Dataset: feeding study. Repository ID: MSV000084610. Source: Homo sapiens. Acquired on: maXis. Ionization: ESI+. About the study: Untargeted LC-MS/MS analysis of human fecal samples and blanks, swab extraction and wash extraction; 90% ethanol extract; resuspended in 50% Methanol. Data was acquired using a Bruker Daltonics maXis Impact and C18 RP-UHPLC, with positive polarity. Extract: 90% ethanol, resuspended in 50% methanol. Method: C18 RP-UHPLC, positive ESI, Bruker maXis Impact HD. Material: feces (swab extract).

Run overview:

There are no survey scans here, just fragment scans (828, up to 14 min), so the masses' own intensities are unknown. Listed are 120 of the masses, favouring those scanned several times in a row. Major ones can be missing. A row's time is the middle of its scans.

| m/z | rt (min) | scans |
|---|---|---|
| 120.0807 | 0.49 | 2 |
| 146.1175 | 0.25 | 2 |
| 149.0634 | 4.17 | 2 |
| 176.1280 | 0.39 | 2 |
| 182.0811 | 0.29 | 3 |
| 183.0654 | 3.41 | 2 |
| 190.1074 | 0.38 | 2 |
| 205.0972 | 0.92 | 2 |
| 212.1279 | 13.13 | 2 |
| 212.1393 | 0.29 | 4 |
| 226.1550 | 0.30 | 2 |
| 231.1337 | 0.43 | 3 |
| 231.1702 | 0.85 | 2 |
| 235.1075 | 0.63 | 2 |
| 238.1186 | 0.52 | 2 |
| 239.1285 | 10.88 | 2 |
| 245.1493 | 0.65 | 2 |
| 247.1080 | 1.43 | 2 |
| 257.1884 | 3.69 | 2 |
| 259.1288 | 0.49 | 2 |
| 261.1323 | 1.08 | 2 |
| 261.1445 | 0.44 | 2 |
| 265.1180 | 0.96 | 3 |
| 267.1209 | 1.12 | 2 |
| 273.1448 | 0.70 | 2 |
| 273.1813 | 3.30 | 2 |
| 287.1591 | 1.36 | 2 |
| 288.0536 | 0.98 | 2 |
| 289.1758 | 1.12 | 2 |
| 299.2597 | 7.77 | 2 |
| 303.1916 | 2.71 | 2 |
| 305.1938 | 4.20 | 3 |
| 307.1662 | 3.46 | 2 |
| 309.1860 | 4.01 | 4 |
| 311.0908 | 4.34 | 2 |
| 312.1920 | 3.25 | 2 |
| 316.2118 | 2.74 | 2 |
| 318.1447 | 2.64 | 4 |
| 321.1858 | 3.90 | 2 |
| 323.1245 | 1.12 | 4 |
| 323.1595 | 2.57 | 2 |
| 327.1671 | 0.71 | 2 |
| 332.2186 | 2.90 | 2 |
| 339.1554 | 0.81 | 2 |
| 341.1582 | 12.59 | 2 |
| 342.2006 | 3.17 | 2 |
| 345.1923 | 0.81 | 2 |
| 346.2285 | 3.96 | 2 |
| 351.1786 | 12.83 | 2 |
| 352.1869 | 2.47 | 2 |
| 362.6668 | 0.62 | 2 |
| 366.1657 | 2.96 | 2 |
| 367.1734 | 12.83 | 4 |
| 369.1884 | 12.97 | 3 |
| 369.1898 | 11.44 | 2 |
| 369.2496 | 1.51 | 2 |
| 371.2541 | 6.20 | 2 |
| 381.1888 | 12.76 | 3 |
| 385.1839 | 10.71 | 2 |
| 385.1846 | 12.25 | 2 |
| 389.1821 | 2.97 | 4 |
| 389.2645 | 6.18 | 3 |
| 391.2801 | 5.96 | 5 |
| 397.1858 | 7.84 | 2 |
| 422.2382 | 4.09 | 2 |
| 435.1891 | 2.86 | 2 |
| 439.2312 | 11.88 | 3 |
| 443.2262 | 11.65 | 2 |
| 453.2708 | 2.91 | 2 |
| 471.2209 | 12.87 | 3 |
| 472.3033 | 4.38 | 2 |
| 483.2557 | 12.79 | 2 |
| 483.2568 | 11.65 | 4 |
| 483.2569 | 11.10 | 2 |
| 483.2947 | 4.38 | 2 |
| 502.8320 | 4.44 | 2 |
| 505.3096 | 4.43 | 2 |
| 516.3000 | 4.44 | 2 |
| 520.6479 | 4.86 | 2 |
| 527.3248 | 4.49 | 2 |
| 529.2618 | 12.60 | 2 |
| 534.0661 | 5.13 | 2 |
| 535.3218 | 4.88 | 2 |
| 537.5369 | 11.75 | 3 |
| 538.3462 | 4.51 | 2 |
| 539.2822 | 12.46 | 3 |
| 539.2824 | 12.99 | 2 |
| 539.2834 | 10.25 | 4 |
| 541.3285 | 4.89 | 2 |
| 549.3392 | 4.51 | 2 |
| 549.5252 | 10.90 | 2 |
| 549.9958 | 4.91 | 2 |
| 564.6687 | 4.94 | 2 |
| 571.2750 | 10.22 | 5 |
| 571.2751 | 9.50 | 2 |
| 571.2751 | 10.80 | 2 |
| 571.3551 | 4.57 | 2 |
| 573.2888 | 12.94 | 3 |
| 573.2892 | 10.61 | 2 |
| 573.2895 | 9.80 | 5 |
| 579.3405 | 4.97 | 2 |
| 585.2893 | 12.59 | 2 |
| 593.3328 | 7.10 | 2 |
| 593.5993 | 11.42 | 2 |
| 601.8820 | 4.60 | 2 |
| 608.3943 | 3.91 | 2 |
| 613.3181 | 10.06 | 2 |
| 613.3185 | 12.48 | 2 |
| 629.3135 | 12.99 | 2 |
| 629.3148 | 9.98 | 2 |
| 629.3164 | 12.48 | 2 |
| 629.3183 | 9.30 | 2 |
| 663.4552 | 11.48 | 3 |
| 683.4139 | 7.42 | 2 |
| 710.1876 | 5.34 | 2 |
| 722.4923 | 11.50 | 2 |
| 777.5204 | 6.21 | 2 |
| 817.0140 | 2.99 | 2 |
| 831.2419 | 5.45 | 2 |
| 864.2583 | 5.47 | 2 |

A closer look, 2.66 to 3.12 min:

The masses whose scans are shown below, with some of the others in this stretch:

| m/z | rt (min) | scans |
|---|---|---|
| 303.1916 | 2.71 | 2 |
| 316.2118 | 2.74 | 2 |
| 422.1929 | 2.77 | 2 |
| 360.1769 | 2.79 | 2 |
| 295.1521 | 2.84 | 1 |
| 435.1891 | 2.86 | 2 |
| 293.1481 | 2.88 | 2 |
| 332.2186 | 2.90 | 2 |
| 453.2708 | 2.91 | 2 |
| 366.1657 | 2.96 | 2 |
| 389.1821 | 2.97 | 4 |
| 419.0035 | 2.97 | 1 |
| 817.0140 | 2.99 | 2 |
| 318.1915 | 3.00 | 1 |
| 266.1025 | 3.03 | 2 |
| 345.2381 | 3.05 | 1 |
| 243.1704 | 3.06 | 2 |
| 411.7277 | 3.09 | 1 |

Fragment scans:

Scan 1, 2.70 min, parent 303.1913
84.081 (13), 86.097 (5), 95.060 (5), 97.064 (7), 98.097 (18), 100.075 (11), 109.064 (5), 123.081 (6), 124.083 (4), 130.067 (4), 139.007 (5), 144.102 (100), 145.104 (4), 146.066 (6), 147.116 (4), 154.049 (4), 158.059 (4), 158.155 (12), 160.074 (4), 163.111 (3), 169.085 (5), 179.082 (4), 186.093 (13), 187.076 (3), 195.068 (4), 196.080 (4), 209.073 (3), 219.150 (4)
Ion C14H27N2O5+, likely [M+H]+ of C14H26N2O5; structure open. A better scan would help confirm this.
Peaks:
  84.081: C5H10N+
  86.097: C5H12N+
  95.060: C5H7N2+
  97.064: C6H9O+
  98.097: C6H12N+
  100.075: C5H10NO+
  109.064: C7H9O+ loss of C7H18N2O4
  123.081: C8H11O+ loss of C6H16N2O4
  144.102: C7H14NO2+ loss of C7H13NO3
  154.049: C7H8NO3+
  158.155: C9H20NO+ loss of C5H7NO4
  169.085: C9H13O3+ loss of C5H14N2O2
  186.093: C12H12NO+

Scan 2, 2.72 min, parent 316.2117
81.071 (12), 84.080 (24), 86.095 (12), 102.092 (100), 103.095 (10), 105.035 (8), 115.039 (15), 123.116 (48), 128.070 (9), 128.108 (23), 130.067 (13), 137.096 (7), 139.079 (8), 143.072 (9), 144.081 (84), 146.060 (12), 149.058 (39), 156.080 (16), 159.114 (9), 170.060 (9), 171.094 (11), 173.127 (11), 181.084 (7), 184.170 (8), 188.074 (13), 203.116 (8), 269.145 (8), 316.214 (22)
Ion C16H30NO5+, likely [M+H]+ of C16H29NO5; structure open. A better scan would help confirm this.
Peaks:
  81.071: C6H9+
  84.080: C5H10N+
  86.095: C5H12N+
  102.092: C5H12NO+
  115.039: C5H7O3+
  123.116: C9H15+ loss of C7H15NO5
  128.070: C6H10NO2+ loss of C10H20O3
  128.108: C7H14NO+ loss of C9H16O4
  130.067: C9H8N+
  137.096: C9H13O+ loss of C7H17NO4
  143.072: C7H11O3+ loss of C9H19NO2
  144.081: C10H10N+
  146.060: C9H8NO+
  149.058: C9H9O2+
  156.080: C11H10N+
  184.170: C11H22NO+ loss of C5H8O4
  316.214: C16H30NO5+ precursor
Structure candidates for C16H29NO5 [M+H]+, most likely first:
  COC(=O)CCC(=O)OCCN1C(C)(C)CC(O)CC1(C)C: 9%
  CC1(C)CC(OC(=O)CCCC(=O)O)CC(C)(C)N1CCO (in silico): 3%
  other: 88%

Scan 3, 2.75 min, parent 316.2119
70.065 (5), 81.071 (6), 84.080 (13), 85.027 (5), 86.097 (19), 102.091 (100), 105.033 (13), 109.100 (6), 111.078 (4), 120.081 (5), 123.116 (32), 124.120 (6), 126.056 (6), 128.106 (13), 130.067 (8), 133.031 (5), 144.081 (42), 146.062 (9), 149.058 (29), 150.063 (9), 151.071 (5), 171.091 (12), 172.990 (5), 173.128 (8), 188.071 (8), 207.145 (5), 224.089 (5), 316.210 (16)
Ion C16H30NO5+, likely [M+H]+ of C16H29NO5; structure open. A better scan would help confirm this.
Peaks:
  70.065: C4H8N+
  81.071: C6H9+
  84.080: C5H10N+
  86.097: C5H12N+
  102.091: C5H12NO+
  105.033: C7H5O+
  109.100: C8H13+
  120.081: C8H10N+
  123.116: C9H15+ loss of C7H15NO5
  126.056: C6H8NO2+ loss of C10H22O3
  128.106: C7H14NO+ loss of C9H16O4
  130.067: C9H8N+
  144.081: C10H10N+
  316.210: C16H30NO5+ precursor
Structure candidates for C16H29NO5 [M+H]+, most likely first:
  COC(=O)CCC(=O)OCCN1C(C)(C)CC(O)CC1(C)C: 9%
  CC1(C)CC(OC(=O)CCCC(=O)O)CC(C)(C)N1CCO (in silico): 3%
  other: 88%

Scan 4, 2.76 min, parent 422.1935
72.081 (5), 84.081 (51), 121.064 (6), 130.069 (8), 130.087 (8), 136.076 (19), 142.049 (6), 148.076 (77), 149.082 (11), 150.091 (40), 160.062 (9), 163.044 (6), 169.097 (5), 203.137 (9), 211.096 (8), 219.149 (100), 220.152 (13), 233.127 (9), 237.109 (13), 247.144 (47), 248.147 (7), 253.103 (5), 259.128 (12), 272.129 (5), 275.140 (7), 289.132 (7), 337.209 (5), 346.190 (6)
By mass alone: 84.081 C5H10N+, 72.081 C4H10N+. Often a marker: 84.081 (lysine or pipecolate immonium); isomers are possible. Tentative formulas, best first: C20H28N3O7+, score 0.16.

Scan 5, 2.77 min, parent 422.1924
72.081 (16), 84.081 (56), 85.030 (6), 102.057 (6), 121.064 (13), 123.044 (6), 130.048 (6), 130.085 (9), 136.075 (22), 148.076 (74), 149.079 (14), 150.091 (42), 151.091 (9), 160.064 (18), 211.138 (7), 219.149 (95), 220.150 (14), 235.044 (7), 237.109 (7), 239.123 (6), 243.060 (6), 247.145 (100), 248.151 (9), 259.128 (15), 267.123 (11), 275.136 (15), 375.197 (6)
By mass alone: 84.081 C5H10N+, 72.081 C4H10N+. Often a marker: 84.081 (lysine or pipecolate immonium); isomers are possible.

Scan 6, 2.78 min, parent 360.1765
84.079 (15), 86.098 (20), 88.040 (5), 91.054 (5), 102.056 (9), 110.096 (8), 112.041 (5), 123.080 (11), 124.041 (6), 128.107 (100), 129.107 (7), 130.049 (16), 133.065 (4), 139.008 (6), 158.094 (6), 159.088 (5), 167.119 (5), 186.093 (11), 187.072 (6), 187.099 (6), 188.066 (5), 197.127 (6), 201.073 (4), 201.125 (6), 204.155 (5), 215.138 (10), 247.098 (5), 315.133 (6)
Appears at about the same time as scan 2, and the two masses fit one molecule, C16H29NO5, as [M+H]+ there and [M+2Na-H]+ here. Without that clue: Ion C15H26N3O7+, likely [M+H]+ of C15H25N3O7; structure open. A better scan would help confirm this.
Peaks:
  84.079: C5H10N+
  86.098: C5H12N+
  88.040: C3H6NO2+
  91.054: C7H7+
  102.056: C4H8NO2+
  110.096: C7H12N+
  123.080: C8H11O+
  124.041: C6H6NO2+
  128.107: C7H14NO+
  130.049: C5H8NO3+
  133.065: C9H9O+
  167.119: C9H15N2O+ loss of C6H11NO6
  186.093: C12H12NO+
  187.072: C7H11N2O4+ loss of C8H15NO3
  188.066: C6H10N3O4+ loss of C9H16O3
  197.127: C10H17N2O2+ loss of C5H9NO5
  201.073: C4H13N2O7+ loss of C11H13N
  201.125: C9H17N2O3+ loss of C6H9NO4
  215.138: C10H19N2O3+ loss of C5H7NO4
  247.098: C14H15O4+

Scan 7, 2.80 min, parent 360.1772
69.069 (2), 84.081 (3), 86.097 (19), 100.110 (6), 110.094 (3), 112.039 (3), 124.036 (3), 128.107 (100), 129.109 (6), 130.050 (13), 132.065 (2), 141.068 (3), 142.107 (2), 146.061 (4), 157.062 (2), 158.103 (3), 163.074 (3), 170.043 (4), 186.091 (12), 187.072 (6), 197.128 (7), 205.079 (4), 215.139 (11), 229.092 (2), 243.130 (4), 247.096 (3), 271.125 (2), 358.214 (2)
Appears at about the same time as scan 2, and together they fit one molecule, C16H29NO5, as [M+H]+ there and [M+2Na-H]+ here. From this scan alone: Ion C15H26N3O7+, likely [M+H]+ of C15H25N3O7; structure open. A better scan would help confirm this.
Peaks:
  86.097: C5H12N+
  100.110: C6H14N+
  128.107: C7H14NO+
  130.050: C5H8NO3+
  146.061: C9H8NO+
  186.091: C12H12NO+
  187.072: C7H11N2O4+ loss of C8H15NO3
  197.128: C10H17N2O2+ loss of C5H9NO5
  215.139: C10H19N2O3+ loss of C5H7NO4

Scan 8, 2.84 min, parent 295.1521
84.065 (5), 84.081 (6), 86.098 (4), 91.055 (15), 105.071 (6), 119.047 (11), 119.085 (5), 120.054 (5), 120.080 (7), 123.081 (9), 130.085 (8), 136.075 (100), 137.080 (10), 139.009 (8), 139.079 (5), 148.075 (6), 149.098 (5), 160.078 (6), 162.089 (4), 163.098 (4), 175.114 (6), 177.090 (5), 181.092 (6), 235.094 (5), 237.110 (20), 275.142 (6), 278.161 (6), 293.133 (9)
By mass alone: 91.055 C7H7+, 84.081 C5H10N+. Often a marker: 91.055 (benzyl or tropylium); isomers are possible.

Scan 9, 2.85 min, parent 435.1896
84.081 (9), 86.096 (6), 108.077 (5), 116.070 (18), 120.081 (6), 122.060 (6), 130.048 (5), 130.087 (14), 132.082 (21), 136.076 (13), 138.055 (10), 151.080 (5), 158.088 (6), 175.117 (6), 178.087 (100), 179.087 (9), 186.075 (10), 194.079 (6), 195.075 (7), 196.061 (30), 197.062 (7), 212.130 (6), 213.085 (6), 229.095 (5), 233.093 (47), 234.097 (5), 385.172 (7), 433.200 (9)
Ion C20H27N4O7+, likely [M+H]+ of C20H26N4O7; structure open. Class: Carboxylic acids and derivatives.
Peaks:
  84.081: C5H10N+
  86.096: C5H12N+
  116.070: C5H10NO2+
  120.081: C8H10N+
  122.060: C7H8NO+
  130.087: C6H12NO2+
  132.082: C9H10N+
  136.076: C8H10NO+
  138.055: C7H8NO2+
  178.087: C10H12NO2+
  179.087: C14H11+
  186.075: C8H12NO4+
  195.075: C9H11N2O3+
  196.061: C9H10NO4+
  212.130: C11H18NO3+
  233.093: C12H13N2O3+
  385.172: C16H25N4O7+ loss of C4H2
Structure candidates for C20H26N4O7 [M+H]+, most likely first:
  NC(=O)CC(NC(=O)C(Cc1ccccc1)NCC(=O)O)C(=O)N1CCCC1C(=O)O (in silico): 20%
  other: 80%

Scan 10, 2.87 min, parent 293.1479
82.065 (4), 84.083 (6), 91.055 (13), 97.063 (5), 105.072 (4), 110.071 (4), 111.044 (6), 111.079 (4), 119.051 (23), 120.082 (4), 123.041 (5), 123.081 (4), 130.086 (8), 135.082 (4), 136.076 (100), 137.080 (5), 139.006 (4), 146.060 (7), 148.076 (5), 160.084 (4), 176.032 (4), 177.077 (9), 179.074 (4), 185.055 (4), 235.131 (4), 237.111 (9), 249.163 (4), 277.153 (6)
Ion C15H21N2O4+, likely [M+H]+ of C15H20N2O4; structure open. A better scan would help confirm this.
Peaks:
  82.065: C5H8N+
  91.055: C7H7+
  111.044: C6H7O2+ loss of C9H14N2O2
  111.079: C7H11O+ loss of C8H10N2O3
  123.041: C2H7N2O4+ loss of C13H14
  130.086: C6H12NO2+ loss of C9H9NO2
  136.076: C8H10NO+ loss of C7H11NO3
  146.060: C9H8NO+ loss of C6H13NO3
  148.076: C9H10NO+ loss of C6H11NO3
  185.055: C7H9N2O4+ loss of C8H12
  235.131: C14H19O3+ loss of CH2N2O
  237.111: C13H17O4+ loss of C2H4N2

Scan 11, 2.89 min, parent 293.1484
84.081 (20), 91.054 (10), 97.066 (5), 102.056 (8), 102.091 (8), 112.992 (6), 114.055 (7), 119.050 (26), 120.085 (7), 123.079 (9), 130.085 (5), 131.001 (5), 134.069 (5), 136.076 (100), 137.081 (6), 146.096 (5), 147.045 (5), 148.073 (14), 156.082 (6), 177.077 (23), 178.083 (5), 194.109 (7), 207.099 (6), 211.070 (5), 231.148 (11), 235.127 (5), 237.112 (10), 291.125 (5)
Ion C15H21N2O4+, likely [M+H]+ of C15H20N2O4; structure open.
Peaks:
  84.081: C5H10N+
  91.054: C7H7+
  97.066: C6H9O+ loss of C9H12N2O3
  102.056: C4H8NO2+ loss of C11H13NO2
  102.091: C5H12NO+ loss of C10H9NO3
  114.055: C5H8NO2+ loss of C10H13NO2
  119.050: C8H7O+ loss of C7H14N2O3
  123.079: C8H11O+ loss of C7H10N2O3
  130.085: C6H12NO2+ loss of C9H9NO2
  136.076: C8H10NO+ loss of C7H11NO3
  146.096: C10H12N+ loss of C5H9NO4
  147.045: C9H7O2+ loss of C6H14N2O2
  156.082: C11H10N+ loss of C4H11NO4
  211.070: C9H11N2O4+ loss of C6H10
  231.148: C14H19N2O+ loss of CH2O3
  237.112: C13H17O4+ loss of C2H4N2

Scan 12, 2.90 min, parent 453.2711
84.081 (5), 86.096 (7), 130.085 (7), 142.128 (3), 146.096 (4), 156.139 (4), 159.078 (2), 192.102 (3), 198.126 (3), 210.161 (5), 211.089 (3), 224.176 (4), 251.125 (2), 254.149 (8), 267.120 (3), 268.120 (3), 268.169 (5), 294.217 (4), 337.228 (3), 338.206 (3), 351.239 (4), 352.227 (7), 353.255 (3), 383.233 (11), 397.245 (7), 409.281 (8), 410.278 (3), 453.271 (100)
Neutral losses: CO2 to 409.281. By mass alone: 86.096 C5H12N+, 84.081 C5H10N+. Often a marker: 86.096 (leucine or isoleucine immonium), 84.081 (lysine or pipecolate immonium); isomers are possible.

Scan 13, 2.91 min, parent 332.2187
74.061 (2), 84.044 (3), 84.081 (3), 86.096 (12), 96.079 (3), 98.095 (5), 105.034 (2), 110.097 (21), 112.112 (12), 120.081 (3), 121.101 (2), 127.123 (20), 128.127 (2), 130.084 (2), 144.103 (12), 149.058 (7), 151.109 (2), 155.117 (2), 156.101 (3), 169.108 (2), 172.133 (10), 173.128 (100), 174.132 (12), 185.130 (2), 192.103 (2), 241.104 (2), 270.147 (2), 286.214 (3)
Ion C15H30N3O5+, likely [M+H]+ of C15H29N3O5; structure open. Class: Carboxylic acids and derivatives.
Peaks:
  86.096: C5H12N+
  98.095: C6H12N+
  110.097: C7H12N+
  112.112: C7H14N+
  127.123: C7H15N2+
  144.103: C7H14NO2+ loss of C8H16N2O3
  172.133: C9H18NO2+ loss of C6H12N2O3
  173.128: C8H17N2O2+ loss of C7H13NO3

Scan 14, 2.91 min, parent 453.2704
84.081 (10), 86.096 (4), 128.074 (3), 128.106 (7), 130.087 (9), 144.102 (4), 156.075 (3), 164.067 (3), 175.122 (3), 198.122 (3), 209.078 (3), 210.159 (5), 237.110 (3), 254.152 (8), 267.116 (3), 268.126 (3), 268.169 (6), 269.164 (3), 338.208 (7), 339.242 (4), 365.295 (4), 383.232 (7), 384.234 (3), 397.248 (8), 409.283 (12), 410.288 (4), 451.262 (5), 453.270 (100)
Neutral losses: CO2 to 409.283. By mass alone: 86.096 C5H12N+, 84.081 C5H10N+. Often a marker: 86.096 (leucine or isoleucine immonium), 84.081 (lysine or pipecolate immonium); isomers are possible. Tentative formulas, best first: C22H37N4O6+, score 0.14.

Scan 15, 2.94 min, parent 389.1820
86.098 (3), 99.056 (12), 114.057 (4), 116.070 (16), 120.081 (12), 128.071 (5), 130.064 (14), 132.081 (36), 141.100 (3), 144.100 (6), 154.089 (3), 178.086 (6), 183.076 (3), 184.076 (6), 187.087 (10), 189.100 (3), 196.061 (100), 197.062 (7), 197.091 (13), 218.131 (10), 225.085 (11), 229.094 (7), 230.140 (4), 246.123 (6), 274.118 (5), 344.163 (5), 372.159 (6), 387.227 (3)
Ion C19H25N4O5+, likely [M+H]+ of C19H24N4O5; structure open.
Peaks:
  99.056: C4H7N2O+
  116.070: C5H10NO2+
  120.081: C8H10N+
  128.071: C6H10NO2+
  130.064: C9H8N+
  132.081: C9H10N+
  178.086: C10H12NO2+
  184.076: C12H10NO+
  187.087: C11H11N2O+
  196.061: C9H10NO4+ loss of C10H15N3O
  197.091: C9H13N2O3+ loss of C10H12N2O2
  225.085: C10H13N2O4+ loss of C9H12N2O
  229.094: C8H13N4O4+ loss of C11H12O
  246.123: C13H16N3O2+ loss of C6H9NO3
  274.118: C14H16N3O3+ loss of C5H9NO2
  344.163: C18H22N3O4+ loss of CH3NO
  372.159: C19H22N3O5+ loss of NH3

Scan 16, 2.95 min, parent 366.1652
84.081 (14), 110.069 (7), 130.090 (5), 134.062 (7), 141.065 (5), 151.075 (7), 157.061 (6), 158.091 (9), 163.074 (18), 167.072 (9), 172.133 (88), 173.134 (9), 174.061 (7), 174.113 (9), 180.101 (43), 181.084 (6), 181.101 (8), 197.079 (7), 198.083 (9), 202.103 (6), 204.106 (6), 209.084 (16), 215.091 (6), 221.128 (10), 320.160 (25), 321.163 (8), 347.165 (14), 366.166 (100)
Tentative composition C17H24N3O6+. This spectrum alone may not be enough to confirm it.
Peaks:
  84.081: C5H10N+
  134.062: C8H8NO+
  141.065: C6H9N2O2+
  151.075: C9H11O2+
  157.061: C6H9N2O3+
  158.091: C6H12N3O2+
  163.074: C10H11O2+
  167.072: C9H11O3+ loss of C8H13N3O3
  172.133: C9H18NO2+ loss of C8H6N2O4
  174.113: C8H16NO3+ loss of C9H8N2O3
  180.101: C10H14NO2+ loss of C7H10N2O4
  181.101: C14H13+ loss of C3H11N3O6
  197.079: C5H13N2O6+ loss of C12H11N
  215.091: C10H15O5+ loss of C7H9N3O
  221.128: C12H17N2O2+ loss of C5H7NO4
  320.160: C16H22N3O4+ loss of CH2O2
  366.166: C17H24N3O6+ precursor

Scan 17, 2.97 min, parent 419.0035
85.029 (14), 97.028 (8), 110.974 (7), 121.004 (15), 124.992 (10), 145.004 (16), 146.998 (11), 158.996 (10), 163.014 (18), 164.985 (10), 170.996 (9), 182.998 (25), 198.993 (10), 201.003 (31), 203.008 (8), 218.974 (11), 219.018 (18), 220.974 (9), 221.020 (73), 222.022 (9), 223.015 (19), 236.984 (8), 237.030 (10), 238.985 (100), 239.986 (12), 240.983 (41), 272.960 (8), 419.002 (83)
Likely Sucralose, OCC1OC(OC2(CCl)OC(CCl)C(O)C2O)C(O)C(O)C1Cl or a close isomer (C12H19Cl3O8, [M+Na]+).
Peaks:
  85.029: C4H5O2+
  97.028: C5H5O2+
  124.992: C4H7Cl2+
  238.985: C6H10Cl2NaO4+ loss of C6H9ClO4
  240.983: C11H7Cl2O2+
  419.002: C12H19Cl3NaO8+ precursor
Structure candidates for C12H19Cl3O8 [M+Na]+, most likely first:
  Sucralose, OCC1OC(OC2(CCl)OC(CCl)C(O)C2O)C(O)C(O)C1Cl: 31%
  OC1C(CCl)OC(OC2(CCl)OC(CCl)C(O)C2O)C(O)C1O: 18%
  OCC1OC(CCl)(OC2OC(CCl)C(Cl)C(O)C2O)C(O)C1O: 12%
  OCC1(OC2OC(CCl)C(Cl)C(O)C2O)OC(CCl)C(O)C1O: 11%
  CC1(OC2OC(CO)C(Cl)C(O)C2O)OC(C(Cl)Cl)C(O)C1O: 8%
  other: 20%

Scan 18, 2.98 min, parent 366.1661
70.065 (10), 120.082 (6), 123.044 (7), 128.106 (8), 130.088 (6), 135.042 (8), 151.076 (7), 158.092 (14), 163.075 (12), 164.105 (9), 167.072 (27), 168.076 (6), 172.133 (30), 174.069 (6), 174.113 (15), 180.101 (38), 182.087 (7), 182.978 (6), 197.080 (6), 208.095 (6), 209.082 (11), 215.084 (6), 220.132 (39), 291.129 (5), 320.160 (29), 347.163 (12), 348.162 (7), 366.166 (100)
Tentative composition C17H29KNO5+. Another ion of the same compound would help confirm this.
Peaks:
  70.065: C4H8N+
  120.082: C8H10N+
  123.044: C7H7O2+
  128.106: C7H14NO+
  130.088: C6H12NO2+
  151.076: C9H11O2+
  163.075: C10H11O2+
  172.133: C9H18NO2+ loss of C8H11KO3
  174.069: C9H13KN+ loss of C8H16O5
  174.113: C8H16NO3+ loss of C9H13KO2
  180.101: C10H14NO2+ loss of C7H15KO3
  197.080: C10H13O4+ loss of C7H16KNO
  208.095: C11H14NO3+
  209.082: C11H13O4+
  215.084: C12H16KO+ loss of C5H13NO4
  220.132: C13H18NO2+
  320.160: C16H27KNO3+ loss of CH2O2
  366.166: C17H29KNO5+ precursor

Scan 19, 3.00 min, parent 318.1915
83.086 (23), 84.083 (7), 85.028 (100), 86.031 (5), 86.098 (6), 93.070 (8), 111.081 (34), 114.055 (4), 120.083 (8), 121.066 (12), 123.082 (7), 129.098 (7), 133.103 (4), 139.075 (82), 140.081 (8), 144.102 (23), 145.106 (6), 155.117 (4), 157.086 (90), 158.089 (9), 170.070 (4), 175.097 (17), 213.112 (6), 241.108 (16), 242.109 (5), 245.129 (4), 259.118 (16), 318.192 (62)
acylcarnitine; CAR 8:1;O2; C15H27NO6; [M+H]+.
Peaks:
  83.086: C6H11+
  85.028: C4H5O2+
  86.098: C5H12N+
  93.070: C7H9+
  111.081: C7H11O+
  114.055: C5H8NO2+
  121.066: C8H9O+
  123.082: C8H11O+ loss of C7H17NO5
  139.075: C8H11O2+ loss of C7H17NO4
  144.102: C7H14NO2+ loss of C8H14O4
  157.086: C8H13O3+ loss of C7H15NO3
  175.097: C8H15O4+ loss of C7H13NO2
  213.112: C11H17O4+ loss of C4H11NO2
  241.108: C12H17O5+
  259.118: C12H19O6+ loss of C3H9N
  318.192: C15H28NO6+ precursor

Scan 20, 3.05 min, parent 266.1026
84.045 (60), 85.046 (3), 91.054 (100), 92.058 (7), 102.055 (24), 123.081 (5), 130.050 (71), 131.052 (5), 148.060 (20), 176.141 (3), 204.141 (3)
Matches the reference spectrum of N-Phenylacetylglutamic acid. Formula C13H15NO5, ion [M+H]+, structure O=C(O)CCC(NC(=O)Cc1ccccc1)C(=O)O.
Peaks:
  84.045: C4H6NO+ loss of C9H10O4
  91.054: C7H7+ benzyl/tropylium
  102.055: C4H8NO2+ loss of C9H8O3
  130.050: C5H8NO3+ loss of C8H8O2
  148.060: C5H10NO4+ (*NC(CCC(=O)O)C(=O)O)

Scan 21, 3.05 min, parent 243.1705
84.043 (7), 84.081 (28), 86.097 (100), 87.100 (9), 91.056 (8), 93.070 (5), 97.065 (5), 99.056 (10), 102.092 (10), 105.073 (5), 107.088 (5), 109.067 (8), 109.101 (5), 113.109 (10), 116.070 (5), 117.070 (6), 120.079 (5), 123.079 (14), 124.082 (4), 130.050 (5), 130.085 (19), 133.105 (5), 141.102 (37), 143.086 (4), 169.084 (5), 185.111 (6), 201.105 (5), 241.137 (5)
Ion C12H23N2O3+, likely [M+H]+ of C12H22N2O3; structure open. Class: Carboxylic acids and derivatives.
Peaks:
  84.043: C4H6NO+ loss of C8H17NO2
  84.081: C5H10N+ loss of C7H13NO3
  86.097: C5H12N+ loss of C7H11NO3
  93.070: C7H9+ loss of C5H14N2O3
  97.065: C6H9O+ loss of C6H14N2O2
  99.056: C4H7N2O+ loss of C8H16O2
  102.092: C5H12NO+ loss of C7H11NO2
  109.101: C8H13+ loss of C4H10N2O3
  113.109: C6H13N2+ loss of C6H10O3
  116.070: C5H10NO2+ loss of C7H13NO
  117.070: C9H9+
  120.079: C8H10N+
  123.079: C8H11O+ loss of C4H12N2O2
  130.050: C5H8NO3+ loss of C7H15N
  130.085: C6H12NO2+ loss of C6H11NO
  141.102: C7H13N2O+ loss of C5H10O2
  143.086: C11H11+

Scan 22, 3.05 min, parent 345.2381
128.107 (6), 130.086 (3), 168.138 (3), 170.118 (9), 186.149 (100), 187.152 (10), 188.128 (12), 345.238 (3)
Ion C17H33N2O5+, likely [M+H]+ of C17H32N2O5; structure open.
Peaks:
  128.107: C7H14NO+
  170.118: C9H16NO2+ loss of C8H17NO3
  186.149: C10H20NO2+ loss of C7H13NO3
  188.128: C9H18NO3+ loss of C8H15NO2
  345.238: C17H33N2O5+ precursor

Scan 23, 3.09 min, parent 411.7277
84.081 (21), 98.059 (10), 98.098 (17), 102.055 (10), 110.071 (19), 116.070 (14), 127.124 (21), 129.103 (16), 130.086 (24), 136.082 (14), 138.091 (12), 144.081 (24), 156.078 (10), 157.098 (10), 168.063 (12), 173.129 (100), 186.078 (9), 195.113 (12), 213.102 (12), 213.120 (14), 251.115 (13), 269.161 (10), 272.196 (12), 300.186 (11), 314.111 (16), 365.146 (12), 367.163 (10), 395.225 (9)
By mass alone: 127.124 C7H15N2+, 116.070 C5H10NO2+, 102.055 C4H8NO2+, 98.098 C6H12N+, 84.081 C5H10N+. Often a marker: 84.081 (lysine or pipecolate immonium); isomers are possible.

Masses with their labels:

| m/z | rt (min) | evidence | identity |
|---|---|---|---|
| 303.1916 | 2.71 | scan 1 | probably C14H26N2O5 [M+H]+ |
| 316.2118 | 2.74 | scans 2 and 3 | probably C16H29NO5 [M+H]+ |
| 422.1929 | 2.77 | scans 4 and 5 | no label |
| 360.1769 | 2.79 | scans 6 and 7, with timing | probably C15H25N3O7 [M+H]+, though it may just be [M+2Na-H]+ of the molecule that gives 316.2118 (C16H29NO5) |
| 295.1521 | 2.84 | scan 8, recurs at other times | no label (perhaps background, or a peak's tail) |
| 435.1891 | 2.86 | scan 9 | probably C20H26N4O7 [M+H]+ |
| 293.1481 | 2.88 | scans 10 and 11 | probably C15H20N2O4 [M+H]+ |
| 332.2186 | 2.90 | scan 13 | probably C15H29N3O5 [M+H]+ |
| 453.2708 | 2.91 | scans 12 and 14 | no label |
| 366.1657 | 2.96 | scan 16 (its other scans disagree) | tentatively C17H24N3O6+ |
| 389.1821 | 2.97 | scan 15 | probably C19H24N4O5 [M+H]+ |
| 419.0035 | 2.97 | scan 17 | likely Sucralose or an isomer, C12H19Cl3O8 [M+Na]+ |
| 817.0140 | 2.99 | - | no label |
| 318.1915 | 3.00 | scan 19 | CAR 8:1;O2, C15H27NO6 [M+H]+ |
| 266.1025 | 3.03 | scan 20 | putatively N-Phenylacetylglutamic acid, C13H15NO5 [M+H]+ |
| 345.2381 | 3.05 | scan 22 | probably C17H32N2O5 [M+H]+ |
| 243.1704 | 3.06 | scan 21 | probably C12H22N2O3 [M+H]+ |
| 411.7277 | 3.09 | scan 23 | no label |